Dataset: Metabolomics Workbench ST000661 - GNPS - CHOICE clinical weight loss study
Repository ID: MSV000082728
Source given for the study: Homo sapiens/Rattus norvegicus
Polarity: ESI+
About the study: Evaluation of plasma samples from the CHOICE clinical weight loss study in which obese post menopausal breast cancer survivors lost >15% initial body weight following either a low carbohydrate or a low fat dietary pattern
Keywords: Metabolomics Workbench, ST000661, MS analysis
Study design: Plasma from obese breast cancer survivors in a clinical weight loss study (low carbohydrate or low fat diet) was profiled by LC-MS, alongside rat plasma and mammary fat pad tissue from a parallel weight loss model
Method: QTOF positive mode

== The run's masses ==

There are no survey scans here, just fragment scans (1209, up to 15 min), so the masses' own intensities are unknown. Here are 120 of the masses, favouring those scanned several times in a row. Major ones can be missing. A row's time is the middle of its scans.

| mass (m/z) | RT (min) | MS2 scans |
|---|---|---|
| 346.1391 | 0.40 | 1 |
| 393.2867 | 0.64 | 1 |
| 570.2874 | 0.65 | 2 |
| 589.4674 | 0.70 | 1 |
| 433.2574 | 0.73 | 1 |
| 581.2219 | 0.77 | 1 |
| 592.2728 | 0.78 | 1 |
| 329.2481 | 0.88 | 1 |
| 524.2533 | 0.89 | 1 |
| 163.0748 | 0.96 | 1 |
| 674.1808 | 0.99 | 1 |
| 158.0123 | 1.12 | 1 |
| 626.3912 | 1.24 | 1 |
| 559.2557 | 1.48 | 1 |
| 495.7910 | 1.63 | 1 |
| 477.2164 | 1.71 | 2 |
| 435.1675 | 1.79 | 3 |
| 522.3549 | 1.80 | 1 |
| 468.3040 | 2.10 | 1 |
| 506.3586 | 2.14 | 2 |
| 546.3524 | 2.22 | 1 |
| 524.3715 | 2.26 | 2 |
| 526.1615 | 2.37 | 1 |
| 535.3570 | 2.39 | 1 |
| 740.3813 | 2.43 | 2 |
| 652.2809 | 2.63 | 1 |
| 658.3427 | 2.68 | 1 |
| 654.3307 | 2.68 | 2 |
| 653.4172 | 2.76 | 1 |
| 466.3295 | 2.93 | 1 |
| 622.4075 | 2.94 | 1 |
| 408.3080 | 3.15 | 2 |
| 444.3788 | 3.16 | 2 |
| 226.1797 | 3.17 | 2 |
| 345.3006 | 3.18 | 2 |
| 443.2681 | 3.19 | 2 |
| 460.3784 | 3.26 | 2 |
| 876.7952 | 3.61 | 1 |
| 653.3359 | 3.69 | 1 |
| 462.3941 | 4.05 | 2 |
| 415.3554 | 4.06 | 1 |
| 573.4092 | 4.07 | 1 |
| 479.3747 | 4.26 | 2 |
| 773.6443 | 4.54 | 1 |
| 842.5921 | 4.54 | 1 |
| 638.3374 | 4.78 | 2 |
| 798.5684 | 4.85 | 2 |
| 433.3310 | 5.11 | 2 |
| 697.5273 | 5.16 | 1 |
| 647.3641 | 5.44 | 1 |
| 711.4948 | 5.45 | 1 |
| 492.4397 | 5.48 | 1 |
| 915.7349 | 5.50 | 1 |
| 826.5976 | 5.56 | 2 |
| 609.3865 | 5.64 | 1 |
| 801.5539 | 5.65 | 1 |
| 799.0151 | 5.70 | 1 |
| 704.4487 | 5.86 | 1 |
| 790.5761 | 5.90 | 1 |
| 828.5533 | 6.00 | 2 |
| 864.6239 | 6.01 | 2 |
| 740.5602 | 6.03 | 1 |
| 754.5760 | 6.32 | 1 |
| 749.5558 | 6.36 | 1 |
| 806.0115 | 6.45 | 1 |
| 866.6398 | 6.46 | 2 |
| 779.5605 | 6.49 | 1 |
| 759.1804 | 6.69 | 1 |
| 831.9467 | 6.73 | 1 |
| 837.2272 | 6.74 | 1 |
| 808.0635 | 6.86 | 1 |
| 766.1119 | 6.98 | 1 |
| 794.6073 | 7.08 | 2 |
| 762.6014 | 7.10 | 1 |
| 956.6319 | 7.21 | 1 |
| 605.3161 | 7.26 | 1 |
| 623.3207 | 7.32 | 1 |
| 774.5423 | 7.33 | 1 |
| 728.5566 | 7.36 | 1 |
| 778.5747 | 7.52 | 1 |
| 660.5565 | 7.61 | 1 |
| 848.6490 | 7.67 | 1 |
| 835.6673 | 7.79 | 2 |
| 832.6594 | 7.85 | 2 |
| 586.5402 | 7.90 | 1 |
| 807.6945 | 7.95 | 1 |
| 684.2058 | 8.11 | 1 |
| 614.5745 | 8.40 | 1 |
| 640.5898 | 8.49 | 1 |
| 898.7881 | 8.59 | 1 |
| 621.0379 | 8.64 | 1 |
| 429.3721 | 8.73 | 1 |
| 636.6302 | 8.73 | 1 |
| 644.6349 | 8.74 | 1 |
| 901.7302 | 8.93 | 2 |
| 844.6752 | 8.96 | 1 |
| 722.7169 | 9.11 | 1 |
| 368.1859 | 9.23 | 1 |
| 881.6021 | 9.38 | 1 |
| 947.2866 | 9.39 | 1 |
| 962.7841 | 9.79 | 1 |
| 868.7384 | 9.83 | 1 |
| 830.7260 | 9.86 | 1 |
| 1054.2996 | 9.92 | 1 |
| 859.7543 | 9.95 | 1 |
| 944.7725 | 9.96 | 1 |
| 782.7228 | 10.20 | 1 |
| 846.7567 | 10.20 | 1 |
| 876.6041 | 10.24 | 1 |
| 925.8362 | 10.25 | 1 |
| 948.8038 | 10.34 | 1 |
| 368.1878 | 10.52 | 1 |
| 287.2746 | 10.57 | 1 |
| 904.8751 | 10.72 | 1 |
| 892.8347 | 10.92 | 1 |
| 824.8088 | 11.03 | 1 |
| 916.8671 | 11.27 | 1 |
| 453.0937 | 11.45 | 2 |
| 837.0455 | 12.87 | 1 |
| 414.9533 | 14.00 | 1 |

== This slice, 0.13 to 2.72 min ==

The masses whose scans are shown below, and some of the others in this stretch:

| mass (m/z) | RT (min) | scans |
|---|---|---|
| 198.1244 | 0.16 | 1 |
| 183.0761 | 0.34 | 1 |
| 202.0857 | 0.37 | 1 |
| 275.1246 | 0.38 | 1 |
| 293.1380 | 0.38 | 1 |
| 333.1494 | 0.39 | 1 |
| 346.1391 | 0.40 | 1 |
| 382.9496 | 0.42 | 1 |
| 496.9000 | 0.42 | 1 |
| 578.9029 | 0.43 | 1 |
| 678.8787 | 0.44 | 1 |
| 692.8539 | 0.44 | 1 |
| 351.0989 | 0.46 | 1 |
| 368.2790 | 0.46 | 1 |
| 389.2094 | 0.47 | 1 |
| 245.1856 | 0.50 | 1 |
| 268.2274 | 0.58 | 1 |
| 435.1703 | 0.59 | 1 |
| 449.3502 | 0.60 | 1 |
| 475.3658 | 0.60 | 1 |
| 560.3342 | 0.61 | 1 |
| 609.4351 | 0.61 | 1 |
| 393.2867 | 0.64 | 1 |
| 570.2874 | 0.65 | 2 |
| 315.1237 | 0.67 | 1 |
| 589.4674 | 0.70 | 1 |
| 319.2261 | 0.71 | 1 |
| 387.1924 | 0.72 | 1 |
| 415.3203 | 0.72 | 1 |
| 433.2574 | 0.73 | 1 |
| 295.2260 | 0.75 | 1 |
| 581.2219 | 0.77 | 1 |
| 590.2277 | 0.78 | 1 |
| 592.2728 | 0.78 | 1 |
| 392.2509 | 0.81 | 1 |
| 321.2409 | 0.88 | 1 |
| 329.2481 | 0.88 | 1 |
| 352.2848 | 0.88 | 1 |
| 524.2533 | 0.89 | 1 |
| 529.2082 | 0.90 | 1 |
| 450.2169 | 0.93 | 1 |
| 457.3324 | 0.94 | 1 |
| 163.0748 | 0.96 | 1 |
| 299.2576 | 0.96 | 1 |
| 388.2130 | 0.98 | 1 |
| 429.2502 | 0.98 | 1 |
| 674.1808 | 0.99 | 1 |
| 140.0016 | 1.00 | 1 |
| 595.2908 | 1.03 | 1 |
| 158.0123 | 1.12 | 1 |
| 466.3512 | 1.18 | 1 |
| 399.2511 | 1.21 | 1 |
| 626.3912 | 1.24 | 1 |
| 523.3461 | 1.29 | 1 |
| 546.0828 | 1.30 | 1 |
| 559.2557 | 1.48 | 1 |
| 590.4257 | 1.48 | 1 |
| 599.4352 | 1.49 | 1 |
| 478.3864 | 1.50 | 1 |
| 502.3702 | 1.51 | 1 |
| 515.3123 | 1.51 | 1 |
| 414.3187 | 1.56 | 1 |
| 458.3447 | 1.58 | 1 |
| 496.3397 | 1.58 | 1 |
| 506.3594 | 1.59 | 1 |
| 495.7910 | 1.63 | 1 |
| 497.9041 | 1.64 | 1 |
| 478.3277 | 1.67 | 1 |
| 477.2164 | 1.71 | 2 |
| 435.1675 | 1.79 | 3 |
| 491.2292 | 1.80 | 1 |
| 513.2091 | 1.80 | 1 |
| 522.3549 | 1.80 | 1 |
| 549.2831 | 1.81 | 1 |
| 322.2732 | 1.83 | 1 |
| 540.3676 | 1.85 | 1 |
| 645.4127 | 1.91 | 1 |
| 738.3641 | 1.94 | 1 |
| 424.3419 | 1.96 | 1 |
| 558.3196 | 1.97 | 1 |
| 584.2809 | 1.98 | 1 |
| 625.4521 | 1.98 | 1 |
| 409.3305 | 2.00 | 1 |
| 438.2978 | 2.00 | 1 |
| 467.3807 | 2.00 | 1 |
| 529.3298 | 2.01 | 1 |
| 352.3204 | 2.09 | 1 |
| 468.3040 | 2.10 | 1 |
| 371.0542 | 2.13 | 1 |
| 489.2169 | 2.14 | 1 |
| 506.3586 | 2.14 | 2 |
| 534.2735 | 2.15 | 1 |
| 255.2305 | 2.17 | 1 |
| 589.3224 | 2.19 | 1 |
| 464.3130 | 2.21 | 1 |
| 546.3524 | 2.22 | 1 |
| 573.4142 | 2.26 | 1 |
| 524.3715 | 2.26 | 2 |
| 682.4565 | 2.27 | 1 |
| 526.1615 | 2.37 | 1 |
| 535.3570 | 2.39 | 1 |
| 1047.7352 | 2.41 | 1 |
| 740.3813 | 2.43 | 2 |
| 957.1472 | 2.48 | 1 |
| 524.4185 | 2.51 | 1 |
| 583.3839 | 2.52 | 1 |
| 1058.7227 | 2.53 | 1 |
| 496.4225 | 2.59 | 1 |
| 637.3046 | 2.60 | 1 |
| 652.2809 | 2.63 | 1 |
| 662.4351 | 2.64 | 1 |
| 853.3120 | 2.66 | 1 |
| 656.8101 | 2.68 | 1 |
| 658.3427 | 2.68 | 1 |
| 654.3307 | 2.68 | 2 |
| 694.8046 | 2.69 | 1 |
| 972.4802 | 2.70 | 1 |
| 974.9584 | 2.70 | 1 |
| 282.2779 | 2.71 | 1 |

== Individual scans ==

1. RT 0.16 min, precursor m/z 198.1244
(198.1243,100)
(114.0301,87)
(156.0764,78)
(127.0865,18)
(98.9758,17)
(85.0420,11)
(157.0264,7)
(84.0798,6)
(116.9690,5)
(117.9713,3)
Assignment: Likely formula C9H15N3O2 ([M+H]+, ion C9H16N3O2+).
Annotated peaks:
  198.1243 = C9H16N3O2+ (precursor)
  156.0764 = C6H10N3O2+ (loss of C3H6)
  127.0865 = C6H11N2O+ (loss of C3H5NO)
  114.0301 = C3H4N3O2+ (loss of C6H12)

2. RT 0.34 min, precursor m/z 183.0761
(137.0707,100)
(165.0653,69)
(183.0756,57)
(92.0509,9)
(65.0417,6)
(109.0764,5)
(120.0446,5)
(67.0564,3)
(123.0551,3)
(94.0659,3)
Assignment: Likely formula C8H10N2O3 ([M+H]+, ion C8H11N2O3+).
Annotated peaks:
  183.0756 = C8H11N2O3+ (precursor)
  165.0653 = C8H9N2O2+ (loss of H2O)
  137.0707 = C7H9N2O+ (loss of CH2O2)
  120.0446 = C7H6NO+ (loss of CH5NO2)
  109.0764 = C6H9N2+ (loss of C2H2O3)

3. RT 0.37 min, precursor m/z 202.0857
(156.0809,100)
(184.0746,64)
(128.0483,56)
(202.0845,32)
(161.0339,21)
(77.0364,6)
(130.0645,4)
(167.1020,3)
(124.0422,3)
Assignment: Losses from the precursor: H2O to 184.0746, CH2O2 to 156.0809. Small ions: 156.0809 C11H10N+. No formula scored well. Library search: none.

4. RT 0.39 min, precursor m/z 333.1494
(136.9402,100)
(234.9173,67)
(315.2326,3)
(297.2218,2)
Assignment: Tentative composition C22H21O3+. May be an in-source fragment. Some main peaks are unassigned, so the spectrum may be mixed.

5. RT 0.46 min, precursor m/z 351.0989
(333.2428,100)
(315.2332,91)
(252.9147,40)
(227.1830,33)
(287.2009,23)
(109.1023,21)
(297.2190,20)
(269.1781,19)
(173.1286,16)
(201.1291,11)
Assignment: Small ions: 109.1023 C8H13+. No formula scored well. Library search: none.

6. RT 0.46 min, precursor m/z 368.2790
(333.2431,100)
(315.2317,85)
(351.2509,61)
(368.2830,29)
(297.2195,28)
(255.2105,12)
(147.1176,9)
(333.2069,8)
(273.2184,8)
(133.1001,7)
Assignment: Likely formula C21H34O4 ([M+NH4]+, ion C21H38NO4+). Likely class: Steroids and steroid derivatives.
Annotated peaks:
  368.2830 = C21H38NO4+ (precursor)
  333.2431 = C21H33O3+ (loss of H2O + NH3)
  315.2317 = C21H31O2+ (loss of 2 H2O + NH3)
  255.2105 = C19H27+
  147.1176 = C11H15+

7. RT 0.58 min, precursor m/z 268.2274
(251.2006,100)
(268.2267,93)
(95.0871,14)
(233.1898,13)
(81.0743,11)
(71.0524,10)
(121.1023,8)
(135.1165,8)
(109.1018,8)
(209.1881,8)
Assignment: Composition C16H30NO2+; not identified further.
Annotated peaks:
  268.2267 = C16H30NO2+ (precursor)
  251.2006 = C16H27O2+ (loss of NH3)
  233.1898 = C16H25O+ (loss of H2O + NH3)
  135.1165 = C10H15+ (loss of C6H15NO2)
  121.1023 = C9H13+ (loss of C7H17NO2)
  109.1018 = C8H13+ (loss of C8H17NO2)

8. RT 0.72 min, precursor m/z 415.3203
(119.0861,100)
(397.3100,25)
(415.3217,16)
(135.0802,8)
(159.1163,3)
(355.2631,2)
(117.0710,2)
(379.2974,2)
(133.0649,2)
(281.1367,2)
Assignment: Composition C27H43O3+; not identified further.
Annotated peaks:
  415.3217 = C27H43O3+ (precursor)
  397.3100 = C27H41O2+ (loss of H2O)
  135.0802 = C9H11O+
  119.0861 = C9H11+

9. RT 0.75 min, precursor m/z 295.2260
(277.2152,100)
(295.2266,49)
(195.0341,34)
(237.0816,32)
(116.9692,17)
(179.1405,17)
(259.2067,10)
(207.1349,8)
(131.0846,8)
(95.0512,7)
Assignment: Composition C18H31O3+; not identified further.
Annotated peaks:
  295.2266 = C18H31O3+ (precursor)
  277.2152 = C18H29O2+ (loss of H2O)
  259.2067 = C18H27O+ (loss of 2 H2O)

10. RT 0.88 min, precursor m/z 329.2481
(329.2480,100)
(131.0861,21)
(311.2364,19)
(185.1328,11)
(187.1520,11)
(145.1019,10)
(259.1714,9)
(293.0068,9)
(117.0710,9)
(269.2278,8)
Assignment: Composition C22H33O2+; not identified further.
Annotated peaks:
  329.2480 = C22H33O2+ (precursor)
  311.2364 = C22H31O+ (loss of H2O)
  269.2278 = C20H29+ (loss of C2H4O2)
  185.1328 = C14H17+ (loss of C8H16O2)
  145.1019 = C11H13+ (loss of C11H20O2)
  131.0861 = C10H11+ (loss of C12H22O2)
  117.0710 = C9H9+

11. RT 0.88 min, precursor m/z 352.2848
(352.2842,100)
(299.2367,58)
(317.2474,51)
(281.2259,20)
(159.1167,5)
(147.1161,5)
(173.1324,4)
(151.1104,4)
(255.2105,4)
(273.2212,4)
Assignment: Composition C21H38NO3+; not identified further.
Annotated peaks:
  352.2842 = C21H38NO3+ (precursor)
  317.2474 = C21H33O2+ (loss of H2O + NH3)
  299.2367 = C21H31O+ (loss of 2 H2O + NH3)
  281.2259 = C21H29+
  273.2212 = C19H29O+
  255.2105 = C19H27+
  173.1324 = C13H17+
  159.1167 = C12H15+
  147.1161 = C11H15+

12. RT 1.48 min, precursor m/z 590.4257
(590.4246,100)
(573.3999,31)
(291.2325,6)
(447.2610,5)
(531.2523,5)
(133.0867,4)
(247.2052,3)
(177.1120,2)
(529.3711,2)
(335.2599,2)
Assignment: Likely formula C31H56O9 ([M+NH4]+, ion C31H60NO9+). Likely class: Phenol ethers.
Annotated peaks:
  590.4246 = C31H60NO9+ (precursor)
  573.3999 = C31H57O9+ (loss of NH3)
  529.3711 = C29H53O8+ (loss of C2H7NO)
  447.2610 = C22H39O9+ (loss of C9H21N)
  291.2325 = C19H31O2+
  247.2052 = C17H27O+
Chance of each structure for C31H56O9 [M+NH4]+:
  0.43 CCCCCCCCCc1ccc(OCCOCCOCCOCCOCCOCCOCCOCCO)cc1
  0.11 CCCCCCC(C)(C)c1ccc(OCCOCCOCCOCCOCCOCCOCCOCCO)cc1
  0.04 CCCCC(CCCC)c1ccc(OCCOCCOCCOCCOCCOCCOCCOCCO)cc1
  0.04 CCC(C)CCC(CC)c1ccc(OCCOCCOCCOCCOCCOCCOCCOCCO)cc1
  0.38 something else

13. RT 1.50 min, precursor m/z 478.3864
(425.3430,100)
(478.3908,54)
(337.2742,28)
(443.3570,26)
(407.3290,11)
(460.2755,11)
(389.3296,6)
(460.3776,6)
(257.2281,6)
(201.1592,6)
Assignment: Tentative formulas, best first: C29H52NO4+, score 0.58. Top candidate: [M+H]+ of C29H51NO4. If C29H52NO4+: peaks explained: 460.3776 C29H50NO3+, 425.3430 C29H45O2+, 407.3290 C29H43O+, 337.2742 C21H37O3+, 257.2281 C19H29+. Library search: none.

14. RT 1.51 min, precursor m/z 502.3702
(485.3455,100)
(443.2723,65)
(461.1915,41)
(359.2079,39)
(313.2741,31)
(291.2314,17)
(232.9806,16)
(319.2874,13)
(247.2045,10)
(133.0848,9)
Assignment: Tentatively CCCCCCCCCc1ccc(OCCOCCOCCOCCOCCOCCO)cc1 (C27H48O7, [M+NH4]+).
Annotated peaks:
  485.3455 = C27H49O7+ (loss of NH3)
  359.2079 = C18H31O7+ (loss of C9H21N)
  319.2874 = C21H37NO+•
  313.2741 = C19H37O3+ (loss of C8H15NO4)
  247.2045 = C17H27O+
Chance of each structure for C27H48O7 [M+NH4]+:
  0.56 CCCCCCCCCc1ccc(OCCOCCOCCOCCOCCOCCO)cc1
  0.05 CCCCCCCCCc1ccccc1OCCOCCOCCOCCOCCOCCO
  0.39 something else

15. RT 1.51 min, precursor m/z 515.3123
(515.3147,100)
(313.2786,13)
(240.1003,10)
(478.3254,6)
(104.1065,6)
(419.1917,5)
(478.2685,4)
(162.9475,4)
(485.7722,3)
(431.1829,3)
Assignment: Small ions: 104.1065 C5H14NO+. No formula scored well. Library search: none.

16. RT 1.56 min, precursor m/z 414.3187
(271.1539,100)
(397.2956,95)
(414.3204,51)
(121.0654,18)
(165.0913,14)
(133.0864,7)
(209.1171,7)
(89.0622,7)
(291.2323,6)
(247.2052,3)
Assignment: Likely formula C23H40O5 ([M+NH4]+, ion C23H44NO5+).
Annotated peaks:
  414.3204 = C23H44NO5+ (precursor)
  397.2956 = C23H41O5+ (loss of NH3)
  271.1539 = C14H23O5+ (loss of C9H21N)
  209.1171 = C12H17O3+
  165.0913 = C10H13O2+
  121.0654 = C8H9O+

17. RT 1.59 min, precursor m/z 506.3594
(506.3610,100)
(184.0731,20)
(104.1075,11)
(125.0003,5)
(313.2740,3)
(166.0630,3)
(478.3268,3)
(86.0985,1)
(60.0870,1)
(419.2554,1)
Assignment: Lipid LPC O-18:2 (C26H52NO6P, [M+H]+); chains and positions are not fixed.
Annotated peaks:
  506.3610 = C26H53NO6P+ (precursor)
  478.3268 = C24H49NO6P+ (loss of C2H4)
  313.2740 = C19H37O3+ (loss of C7H16NO3P)
  184.0731 = C5H15NO4P+
  166.0630 = C5H13NO3P+
  125.0003 = C2H6O4P+
  104.1075 = C5H14NO+

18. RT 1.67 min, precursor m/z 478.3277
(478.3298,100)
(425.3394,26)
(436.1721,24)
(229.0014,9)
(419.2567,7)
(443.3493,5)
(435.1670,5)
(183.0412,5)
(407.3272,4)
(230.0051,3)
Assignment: Tentative composition C24H49NO6P+. A better scan would help confirm this.

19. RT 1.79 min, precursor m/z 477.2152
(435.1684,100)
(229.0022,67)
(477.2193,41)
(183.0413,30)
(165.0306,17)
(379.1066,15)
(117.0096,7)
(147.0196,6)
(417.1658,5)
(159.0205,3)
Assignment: Tentative composition C22H39O7P2+.
Annotated peaks:
  477.2193 = C22H39O7P2+ (precursor)
  435.1684 = C19H33O7P2+ (loss of C3H6)
  379.1066 = C15H25O7P2+ (loss of C7H14)
  229.0022 = C5H11O6P2+
  165.0306 = C5H10O4P+

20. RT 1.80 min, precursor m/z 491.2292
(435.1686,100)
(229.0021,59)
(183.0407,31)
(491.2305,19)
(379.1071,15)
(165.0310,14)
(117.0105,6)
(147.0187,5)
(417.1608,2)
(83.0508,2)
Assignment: Tentative composition C23H41O7P2+.
Annotated peaks:
  491.2305 = C23H41O7P2+ (precursor)
  435.1686 = C19H33O7P2+ (loss of C4H8)
  379.1071 = C15H25O7P2+ (loss of C8H16)
  229.0021 = C5H11O6P2+
  165.0310 = C5H10O4P+

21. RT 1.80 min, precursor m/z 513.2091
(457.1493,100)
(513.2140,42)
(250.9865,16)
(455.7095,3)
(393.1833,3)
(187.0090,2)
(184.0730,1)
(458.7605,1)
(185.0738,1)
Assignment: Tentative composition C28H33O9+. A better scan would help confirm this.
Annotated peaks:
  513.2140 = C28H33O9+ (precursor)
  457.1493 = C24H25O9+ (loss of C4H8)
Chance of each structure for C28H32O9 [M+H]+:
  0.33 COc1c(O)cc2oc(-c3cc(CCC(C)COC=O)c4c(c3)CCC(C)(C)O4)c(OC)c(=O)c2c1O
  0.67 something else

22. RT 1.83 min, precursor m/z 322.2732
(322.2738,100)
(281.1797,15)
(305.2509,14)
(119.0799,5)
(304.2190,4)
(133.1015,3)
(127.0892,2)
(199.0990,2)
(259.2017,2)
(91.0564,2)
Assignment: Composition C20H36NO2+; not identified further.

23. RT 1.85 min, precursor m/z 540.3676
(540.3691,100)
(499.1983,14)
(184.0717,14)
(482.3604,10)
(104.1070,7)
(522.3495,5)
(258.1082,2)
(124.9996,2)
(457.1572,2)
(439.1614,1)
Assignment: Tentative composition C26H55NO8P+. This ion alone may not settle the call.

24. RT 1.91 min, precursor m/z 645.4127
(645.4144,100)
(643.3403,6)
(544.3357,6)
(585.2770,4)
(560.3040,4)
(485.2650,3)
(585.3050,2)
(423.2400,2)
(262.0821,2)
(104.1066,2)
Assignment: Small ions: 104.1066 C5H14NO+. No formula scored well. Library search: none.

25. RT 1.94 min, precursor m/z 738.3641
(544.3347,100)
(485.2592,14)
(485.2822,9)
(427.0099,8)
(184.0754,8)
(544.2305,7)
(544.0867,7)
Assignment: Tentative formulas, best first: C44H52NO9+, score 0.09. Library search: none.

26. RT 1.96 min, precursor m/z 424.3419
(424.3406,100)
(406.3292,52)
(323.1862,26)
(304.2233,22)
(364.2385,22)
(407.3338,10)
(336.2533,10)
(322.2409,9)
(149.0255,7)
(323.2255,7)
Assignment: Tentative composition C25H46NO4+. A better scan would help confirm this.

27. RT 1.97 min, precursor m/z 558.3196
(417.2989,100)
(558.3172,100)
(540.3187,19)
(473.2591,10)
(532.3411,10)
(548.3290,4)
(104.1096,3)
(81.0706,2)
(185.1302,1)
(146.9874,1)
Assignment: Tentative composition C28H49NO8P+.
Annotated peaks:
  558.3172 = C28H49NO8P+ (precursor)
  417.2989 = C26H41O4+ (loss of C2H8NO4P)

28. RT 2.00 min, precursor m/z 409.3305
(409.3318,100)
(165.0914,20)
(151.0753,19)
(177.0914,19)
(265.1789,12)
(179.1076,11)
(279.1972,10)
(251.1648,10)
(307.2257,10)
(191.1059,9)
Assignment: Tentative composition C25H45O4+. A better scan would help confirm this.
Annotated peaks:
  409.3318 = C25H45O4+ (precursor)
  307.2257 = C19H31O3+ (loss of C6H14O)
  279.1972 = C17H27O3+ (loss of C8H18O)
  265.1789 = C16H25O3+ (loss of C9H20O)
  251.1648 = C15H23O3+ (loss of C10H22O)
  191.1059 = C12H15O2+
  179.1076 = C11H15O2+
  177.0914 = C11H13O2+
  165.0914 = C10H13O2+
  151.0753 = C9H11O2+

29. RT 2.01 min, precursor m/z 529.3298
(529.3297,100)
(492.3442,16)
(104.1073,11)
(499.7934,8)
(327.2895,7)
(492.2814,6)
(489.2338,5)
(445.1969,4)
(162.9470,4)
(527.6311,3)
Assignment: Small ions: 104.1073 C5H14NO+. No formula scored well. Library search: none.

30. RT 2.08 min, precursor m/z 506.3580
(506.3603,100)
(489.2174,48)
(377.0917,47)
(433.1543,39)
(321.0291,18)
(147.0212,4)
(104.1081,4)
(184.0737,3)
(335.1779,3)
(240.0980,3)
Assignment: Tentative composition C26H53NO6P+. Some main peaks are unassigned, so the spectrum may be mixed.

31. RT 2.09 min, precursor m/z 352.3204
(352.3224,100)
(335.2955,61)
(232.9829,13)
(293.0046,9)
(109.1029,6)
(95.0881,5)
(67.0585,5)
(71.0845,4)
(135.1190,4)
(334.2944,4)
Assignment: Composition C22H42NO2+; not identified further. A better scan would help confirm this.
Annotated peaks:
  352.3224 = C22H42NO2+ (precursor)
  335.2955 = C22H39O2+ (loss of NH3)

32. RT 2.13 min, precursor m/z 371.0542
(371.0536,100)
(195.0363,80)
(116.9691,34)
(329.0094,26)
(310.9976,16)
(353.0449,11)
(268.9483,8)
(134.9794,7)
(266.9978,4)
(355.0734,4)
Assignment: Reads as metal adduct ion.

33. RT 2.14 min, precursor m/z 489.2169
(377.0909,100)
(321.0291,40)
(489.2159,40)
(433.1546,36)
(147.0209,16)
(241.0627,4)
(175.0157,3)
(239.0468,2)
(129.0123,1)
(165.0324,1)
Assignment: Tentative composition C23H39O7P2+. This ion alone may not settle the call.
Annotated peaks:
  489.2159 = C23H39O7P2+ (precursor)
  433.1546 = C19H31O7P2+ (loss of C4H8)
  377.0909 = C15H23O7P2+ (loss of C8H16)
  321.0291 = C11H15O7P2+ (loss of C12H24)
  147.0209 = C5H8O3P+

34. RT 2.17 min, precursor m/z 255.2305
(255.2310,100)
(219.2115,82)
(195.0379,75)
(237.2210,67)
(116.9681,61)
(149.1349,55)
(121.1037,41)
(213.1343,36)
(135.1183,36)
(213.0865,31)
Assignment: Tentative composition C16H31O2+. Some main peaks are unassigned, so the spectrum may be mixed.

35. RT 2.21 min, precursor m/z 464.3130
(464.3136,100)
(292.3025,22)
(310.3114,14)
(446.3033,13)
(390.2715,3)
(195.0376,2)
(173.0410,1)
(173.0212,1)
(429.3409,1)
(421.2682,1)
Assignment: Composition C23H47NO6P+; not identified further. A better scan would help confirm this.
Annotated peaks:
  464.3136 = C23H47NO6P+ (precursor)
  446.3033 = C23H45NO5P+ (loss of H2O)
  310.3114 = C20H40NO+ (loss of C3H7O5P)
  173.0212 = C3H10O6P+

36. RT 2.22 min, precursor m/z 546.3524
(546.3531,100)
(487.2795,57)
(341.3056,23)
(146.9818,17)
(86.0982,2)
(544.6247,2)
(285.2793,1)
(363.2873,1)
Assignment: Probably LPC 18:0, C26H54NO7P, as [M+Na]+.
Annotated peaks:
  546.3531 = C26H54NNaO7P+ (precursor)
  487.2795 = C23H45NaO7P+ (loss of C3H9N)
  341.3056 = C21H41O3+
  146.9818 = C2H5NaO4P+

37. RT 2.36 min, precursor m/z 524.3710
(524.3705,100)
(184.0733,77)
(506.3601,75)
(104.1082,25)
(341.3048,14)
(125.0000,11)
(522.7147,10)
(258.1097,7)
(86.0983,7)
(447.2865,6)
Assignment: Elutes with scan 36, and the two masses fit one molecule, C26H54NO7P, as [M+Na]+ there and [M+H]+ here. Lipid: LPC 18:0 (C26H54NO7P, [M+H]+). The spectrum gives chain length, not branching or attachment site.
Annotated peaks:
  524.3705 = C26H55NO7P+ (precursor)
  506.3601 = C26H53NO6P+ (loss of H2O)
  447.2865 = C23H44O6P+
  341.3048 = C21H41O3+ (loss of C5H14NO4P)
  258.1097 = C8H21NO6P+
  184.0733 = C5H15NO4P+
  125.0000 = C2H6O4P+
  104.1082 = C5H14NO+

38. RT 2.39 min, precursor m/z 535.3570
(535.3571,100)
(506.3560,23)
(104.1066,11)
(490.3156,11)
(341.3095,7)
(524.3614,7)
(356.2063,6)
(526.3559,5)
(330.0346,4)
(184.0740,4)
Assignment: Small ions: 104.1066 C5H14NO+. No formula scored well. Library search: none.

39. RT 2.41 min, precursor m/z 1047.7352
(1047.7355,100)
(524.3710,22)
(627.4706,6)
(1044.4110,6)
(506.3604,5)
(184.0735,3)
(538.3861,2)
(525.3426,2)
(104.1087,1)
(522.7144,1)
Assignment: Composition C52H109N2O14P2+; not identified further.

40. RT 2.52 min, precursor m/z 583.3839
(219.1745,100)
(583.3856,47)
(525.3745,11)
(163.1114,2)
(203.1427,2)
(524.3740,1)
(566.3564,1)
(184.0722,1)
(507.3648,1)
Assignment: Tentative composition C33H51N4O5+.
Annotated peaks:
  583.3856 = C33H51N4O5+ (precursor)
  219.1745 = C15H23O+
Chance of each structure for C33H47N3O5 [M+NH4]+:
  0.46 CC(C)(C)c1cc(Cn2c(=O)[nH]c(=O)n(Cc3cc(C(C)(C)C)c(O)c(C(C)(C)C)c3)c2=O)cc(C(C)(C)C)c1O
  0.54 something else

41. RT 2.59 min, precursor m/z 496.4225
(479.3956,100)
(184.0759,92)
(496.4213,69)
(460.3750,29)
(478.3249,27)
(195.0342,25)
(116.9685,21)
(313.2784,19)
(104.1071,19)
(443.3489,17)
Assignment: Losses from the precursor: NH3 to 479.3956. Tentative formulas, best first: C30H55N3NaO+, score 0.81. Top candidate: [M+Na]+ of C30H55N3O. If C30H55N3NaO+: fragments: 479.3956 C30H52N2NaO+, 104.1071 C5H14NO+. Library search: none.

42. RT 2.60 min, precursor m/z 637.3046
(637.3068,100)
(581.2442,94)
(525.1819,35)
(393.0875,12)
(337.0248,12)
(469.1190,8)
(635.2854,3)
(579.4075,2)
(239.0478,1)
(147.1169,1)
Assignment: Tentative composition C33H51O8P2+. This ion alone may not settle the call.
Annotated peaks:
  637.3068 = C33H51O8P2+ (precursor)
  581.2442 = C29H43O8P2+ (loss of C4H8)
  525.1819 = C25H35O8P2+ (loss of C8H16)
  469.1190 = C21H27O8P2+ (loss of C12H24)
  393.0875 = C15H23O8P2+

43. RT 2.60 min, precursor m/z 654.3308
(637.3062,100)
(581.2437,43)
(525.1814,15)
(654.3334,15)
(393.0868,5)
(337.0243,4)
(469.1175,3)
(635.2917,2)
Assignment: Tentatively CC(C)(C)c1ccc(OP2(=O)OCC3(CO2)COP(=O)(Oc2ccc(C(C)(C)C)cc2C(C)(C)C)OC3)c(C(C)(C)C)c1 (C33H50O8P2, [M+NH4]+).
Annotated peaks:
  654.3334 = C33H54NO8P2+ (precursor)
  637.3062 = C33H51O8P2+ (loss of NH3)
  581.2437 = C29H43O8P2+ (loss of C4H11N)
  525.1814 = C25H35O8P2+ (loss of C8H19N)
  393.0868 = C15H23O8P2+
Chance of each structure for C33H50O8P2 [M+NH4]+:
  0.63 CC(C)(C)c1ccc(OP2(=O)OCC3(CO2)COP(=O)(Oc2ccc(C(C)(C)C)cc2C(C)(C)C)OC3)c(C(C)(C)C)c1
  0.37 something else

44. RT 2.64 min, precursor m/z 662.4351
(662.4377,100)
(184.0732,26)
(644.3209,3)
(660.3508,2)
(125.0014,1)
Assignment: Tentative composition C34H65NO9P+.
Annotated peaks:
  662.4377 = C34H65NO9P+ (precursor)
  184.0732 = C5H15NO4P+

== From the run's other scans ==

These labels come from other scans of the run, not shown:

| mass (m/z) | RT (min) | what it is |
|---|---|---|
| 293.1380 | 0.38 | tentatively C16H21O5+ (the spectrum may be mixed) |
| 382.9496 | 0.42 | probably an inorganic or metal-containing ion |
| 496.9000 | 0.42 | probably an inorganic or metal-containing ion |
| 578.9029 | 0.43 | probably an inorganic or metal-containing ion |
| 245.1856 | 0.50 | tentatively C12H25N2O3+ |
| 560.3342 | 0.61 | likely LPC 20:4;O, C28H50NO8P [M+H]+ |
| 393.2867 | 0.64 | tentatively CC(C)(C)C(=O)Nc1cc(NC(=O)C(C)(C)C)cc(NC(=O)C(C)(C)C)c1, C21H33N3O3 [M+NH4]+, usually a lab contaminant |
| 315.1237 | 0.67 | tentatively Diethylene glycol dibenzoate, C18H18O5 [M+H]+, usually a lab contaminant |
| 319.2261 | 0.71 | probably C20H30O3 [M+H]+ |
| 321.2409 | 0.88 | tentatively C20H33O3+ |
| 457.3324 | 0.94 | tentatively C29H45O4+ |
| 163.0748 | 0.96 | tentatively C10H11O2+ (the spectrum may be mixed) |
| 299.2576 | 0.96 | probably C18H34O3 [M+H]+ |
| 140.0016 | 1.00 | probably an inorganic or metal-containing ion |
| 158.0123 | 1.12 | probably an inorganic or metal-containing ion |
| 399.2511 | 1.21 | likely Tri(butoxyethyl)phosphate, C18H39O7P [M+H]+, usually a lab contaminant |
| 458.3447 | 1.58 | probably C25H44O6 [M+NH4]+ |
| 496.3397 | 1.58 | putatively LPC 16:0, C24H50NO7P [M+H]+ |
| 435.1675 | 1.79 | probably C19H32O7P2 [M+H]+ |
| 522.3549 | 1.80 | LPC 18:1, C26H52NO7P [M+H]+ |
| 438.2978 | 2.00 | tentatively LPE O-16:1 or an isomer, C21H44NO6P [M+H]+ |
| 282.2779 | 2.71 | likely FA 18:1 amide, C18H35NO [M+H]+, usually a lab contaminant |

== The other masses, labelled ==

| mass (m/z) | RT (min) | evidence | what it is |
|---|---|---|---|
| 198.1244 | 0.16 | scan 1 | probably C9H15N3O2 [M+H]+ |
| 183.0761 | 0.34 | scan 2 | probably C8H10N2O3 [M+H]+ |
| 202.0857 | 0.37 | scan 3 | unlabelled |
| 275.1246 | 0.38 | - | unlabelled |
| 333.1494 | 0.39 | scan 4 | tentatively C22H21O3+ (the spectrum may be mixed) |
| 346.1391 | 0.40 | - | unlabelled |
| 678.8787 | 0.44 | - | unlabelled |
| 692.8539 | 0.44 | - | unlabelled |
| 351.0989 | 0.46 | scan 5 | unlabelled |
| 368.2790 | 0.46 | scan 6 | probably C21H34O4 [M+NH4]+ |
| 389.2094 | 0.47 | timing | probably [M+K]+ of the molecule that gives 368.2790 (C21H34O4) |
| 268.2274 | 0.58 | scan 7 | C16H30NO2+ |
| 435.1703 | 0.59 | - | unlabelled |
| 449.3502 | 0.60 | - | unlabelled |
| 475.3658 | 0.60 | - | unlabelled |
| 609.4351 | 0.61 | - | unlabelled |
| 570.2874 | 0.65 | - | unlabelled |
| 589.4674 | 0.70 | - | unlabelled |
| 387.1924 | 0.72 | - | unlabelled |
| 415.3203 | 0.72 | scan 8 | C27H43O3+ |
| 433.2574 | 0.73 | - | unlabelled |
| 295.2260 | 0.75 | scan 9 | C18H31O3+ |
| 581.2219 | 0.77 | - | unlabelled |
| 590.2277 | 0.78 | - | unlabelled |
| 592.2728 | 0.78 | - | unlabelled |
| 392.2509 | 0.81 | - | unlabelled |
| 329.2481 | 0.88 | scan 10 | C22H33O2+ |
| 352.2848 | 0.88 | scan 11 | C21H38NO3+ |
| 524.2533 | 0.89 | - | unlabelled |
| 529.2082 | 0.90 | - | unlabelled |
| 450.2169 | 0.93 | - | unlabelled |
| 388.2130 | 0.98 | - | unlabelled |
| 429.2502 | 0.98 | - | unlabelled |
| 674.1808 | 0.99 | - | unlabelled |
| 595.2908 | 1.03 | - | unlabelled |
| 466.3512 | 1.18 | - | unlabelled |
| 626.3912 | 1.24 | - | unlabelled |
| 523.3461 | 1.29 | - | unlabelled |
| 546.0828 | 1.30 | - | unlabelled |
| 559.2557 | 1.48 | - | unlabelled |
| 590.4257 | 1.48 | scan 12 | probably C31H56O9 [M+NH4]+ |
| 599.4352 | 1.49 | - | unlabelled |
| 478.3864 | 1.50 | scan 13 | unlabelled |
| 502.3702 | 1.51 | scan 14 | tentatively CCCCCCCCCc1ccc(OCCOCCOCCOCCOCCOCCO)cc1, C27H48O7 [M+NH4]+, usually a lab contaminant |
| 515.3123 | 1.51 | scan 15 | unlabelled |
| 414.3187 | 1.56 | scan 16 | probably C23H40O5 [M+NH4]+ |
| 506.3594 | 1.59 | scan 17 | LPC O-18:2, C26H52NO6P [M+H]+ |
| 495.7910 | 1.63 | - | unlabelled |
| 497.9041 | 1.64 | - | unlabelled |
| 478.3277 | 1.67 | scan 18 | tentatively C24H49NO6P+ |
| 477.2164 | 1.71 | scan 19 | tentatively C22H39O7P2+ |
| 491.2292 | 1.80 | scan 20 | tentatively C23H41O7P2+ |
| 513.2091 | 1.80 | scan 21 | tentatively C28H33O9+ |
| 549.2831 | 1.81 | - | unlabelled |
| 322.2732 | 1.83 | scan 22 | probably C20H36NO2+ |
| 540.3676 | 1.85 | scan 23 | tentatively C26H55NO8P+ |
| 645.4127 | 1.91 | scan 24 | unlabelled |
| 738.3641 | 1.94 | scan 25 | unlabelled |
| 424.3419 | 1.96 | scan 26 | tentatively C25H46NO4+ |
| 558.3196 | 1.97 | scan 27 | tentatively C28H49NO8P+ |
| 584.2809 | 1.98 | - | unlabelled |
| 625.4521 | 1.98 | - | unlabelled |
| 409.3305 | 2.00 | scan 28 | tentatively C25H45O4+ |
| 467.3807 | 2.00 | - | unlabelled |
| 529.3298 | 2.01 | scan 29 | unlabelled |
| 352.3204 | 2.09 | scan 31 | probably C22H42NO2+ |
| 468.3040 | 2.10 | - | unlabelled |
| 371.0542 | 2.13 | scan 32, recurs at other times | probably a metal adduct ion (perhaps background, or a peak's tail) |
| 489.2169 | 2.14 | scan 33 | tentatively C23H39O7P2+ |
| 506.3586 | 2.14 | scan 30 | tentatively C26H53NO6P+ (the spectrum may be mixed) |
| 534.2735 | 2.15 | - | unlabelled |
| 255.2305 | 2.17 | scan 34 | tentatively C16H31O2+ (the spectrum may be mixed) |
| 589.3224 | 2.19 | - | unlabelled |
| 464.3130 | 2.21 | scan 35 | probably C23H47NO6P+ |
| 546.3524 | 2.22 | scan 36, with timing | probably [M+Na]+ of the molecule that gives 524.3715 (LPC 18:0) |
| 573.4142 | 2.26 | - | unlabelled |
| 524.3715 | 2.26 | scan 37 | LPC 18:0, C26H54NO7P [M+H]+ |
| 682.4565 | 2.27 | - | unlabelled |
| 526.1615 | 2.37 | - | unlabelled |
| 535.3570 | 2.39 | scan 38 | unlabelled |
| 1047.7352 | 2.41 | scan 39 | probably C52H109N2O14P2+ |
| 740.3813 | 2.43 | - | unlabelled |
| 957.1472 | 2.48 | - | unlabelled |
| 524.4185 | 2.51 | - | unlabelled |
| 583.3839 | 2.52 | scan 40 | tentatively C33H51N4O5+ |
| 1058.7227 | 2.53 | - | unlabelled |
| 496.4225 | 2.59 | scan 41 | unlabelled |
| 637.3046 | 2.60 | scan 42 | tentatively C33H51O8P2+ |
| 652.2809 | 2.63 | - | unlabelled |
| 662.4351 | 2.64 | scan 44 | tentatively C34H65NO9P+ |
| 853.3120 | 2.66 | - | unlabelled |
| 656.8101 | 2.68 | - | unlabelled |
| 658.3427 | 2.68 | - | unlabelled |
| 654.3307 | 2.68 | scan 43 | tentatively CC(C)(C)c1ccc(OP2(=O)OCC3(CO2)COP(=O)(Oc2ccc(C(C)(C)C)cc2C(C)(C)C)OC3)c(C(C)(C)C)c1, C33H50O8P2 [M+NH4]+, usually a lab contaminant |
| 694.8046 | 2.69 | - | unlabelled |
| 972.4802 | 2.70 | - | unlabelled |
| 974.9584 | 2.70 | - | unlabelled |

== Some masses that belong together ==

- At 0.46 min, 2 masses probably come from one molecule, C21H34O4: 368.2790 [M+NH4]+ and 389.2094 [M+K]+.
- At 2.26 min, 2 masses probably come from one molecule, LPC 18:0 (C26H54NO7P): 524.3715 [M+H]+ and 546.3524 [M+Na]+.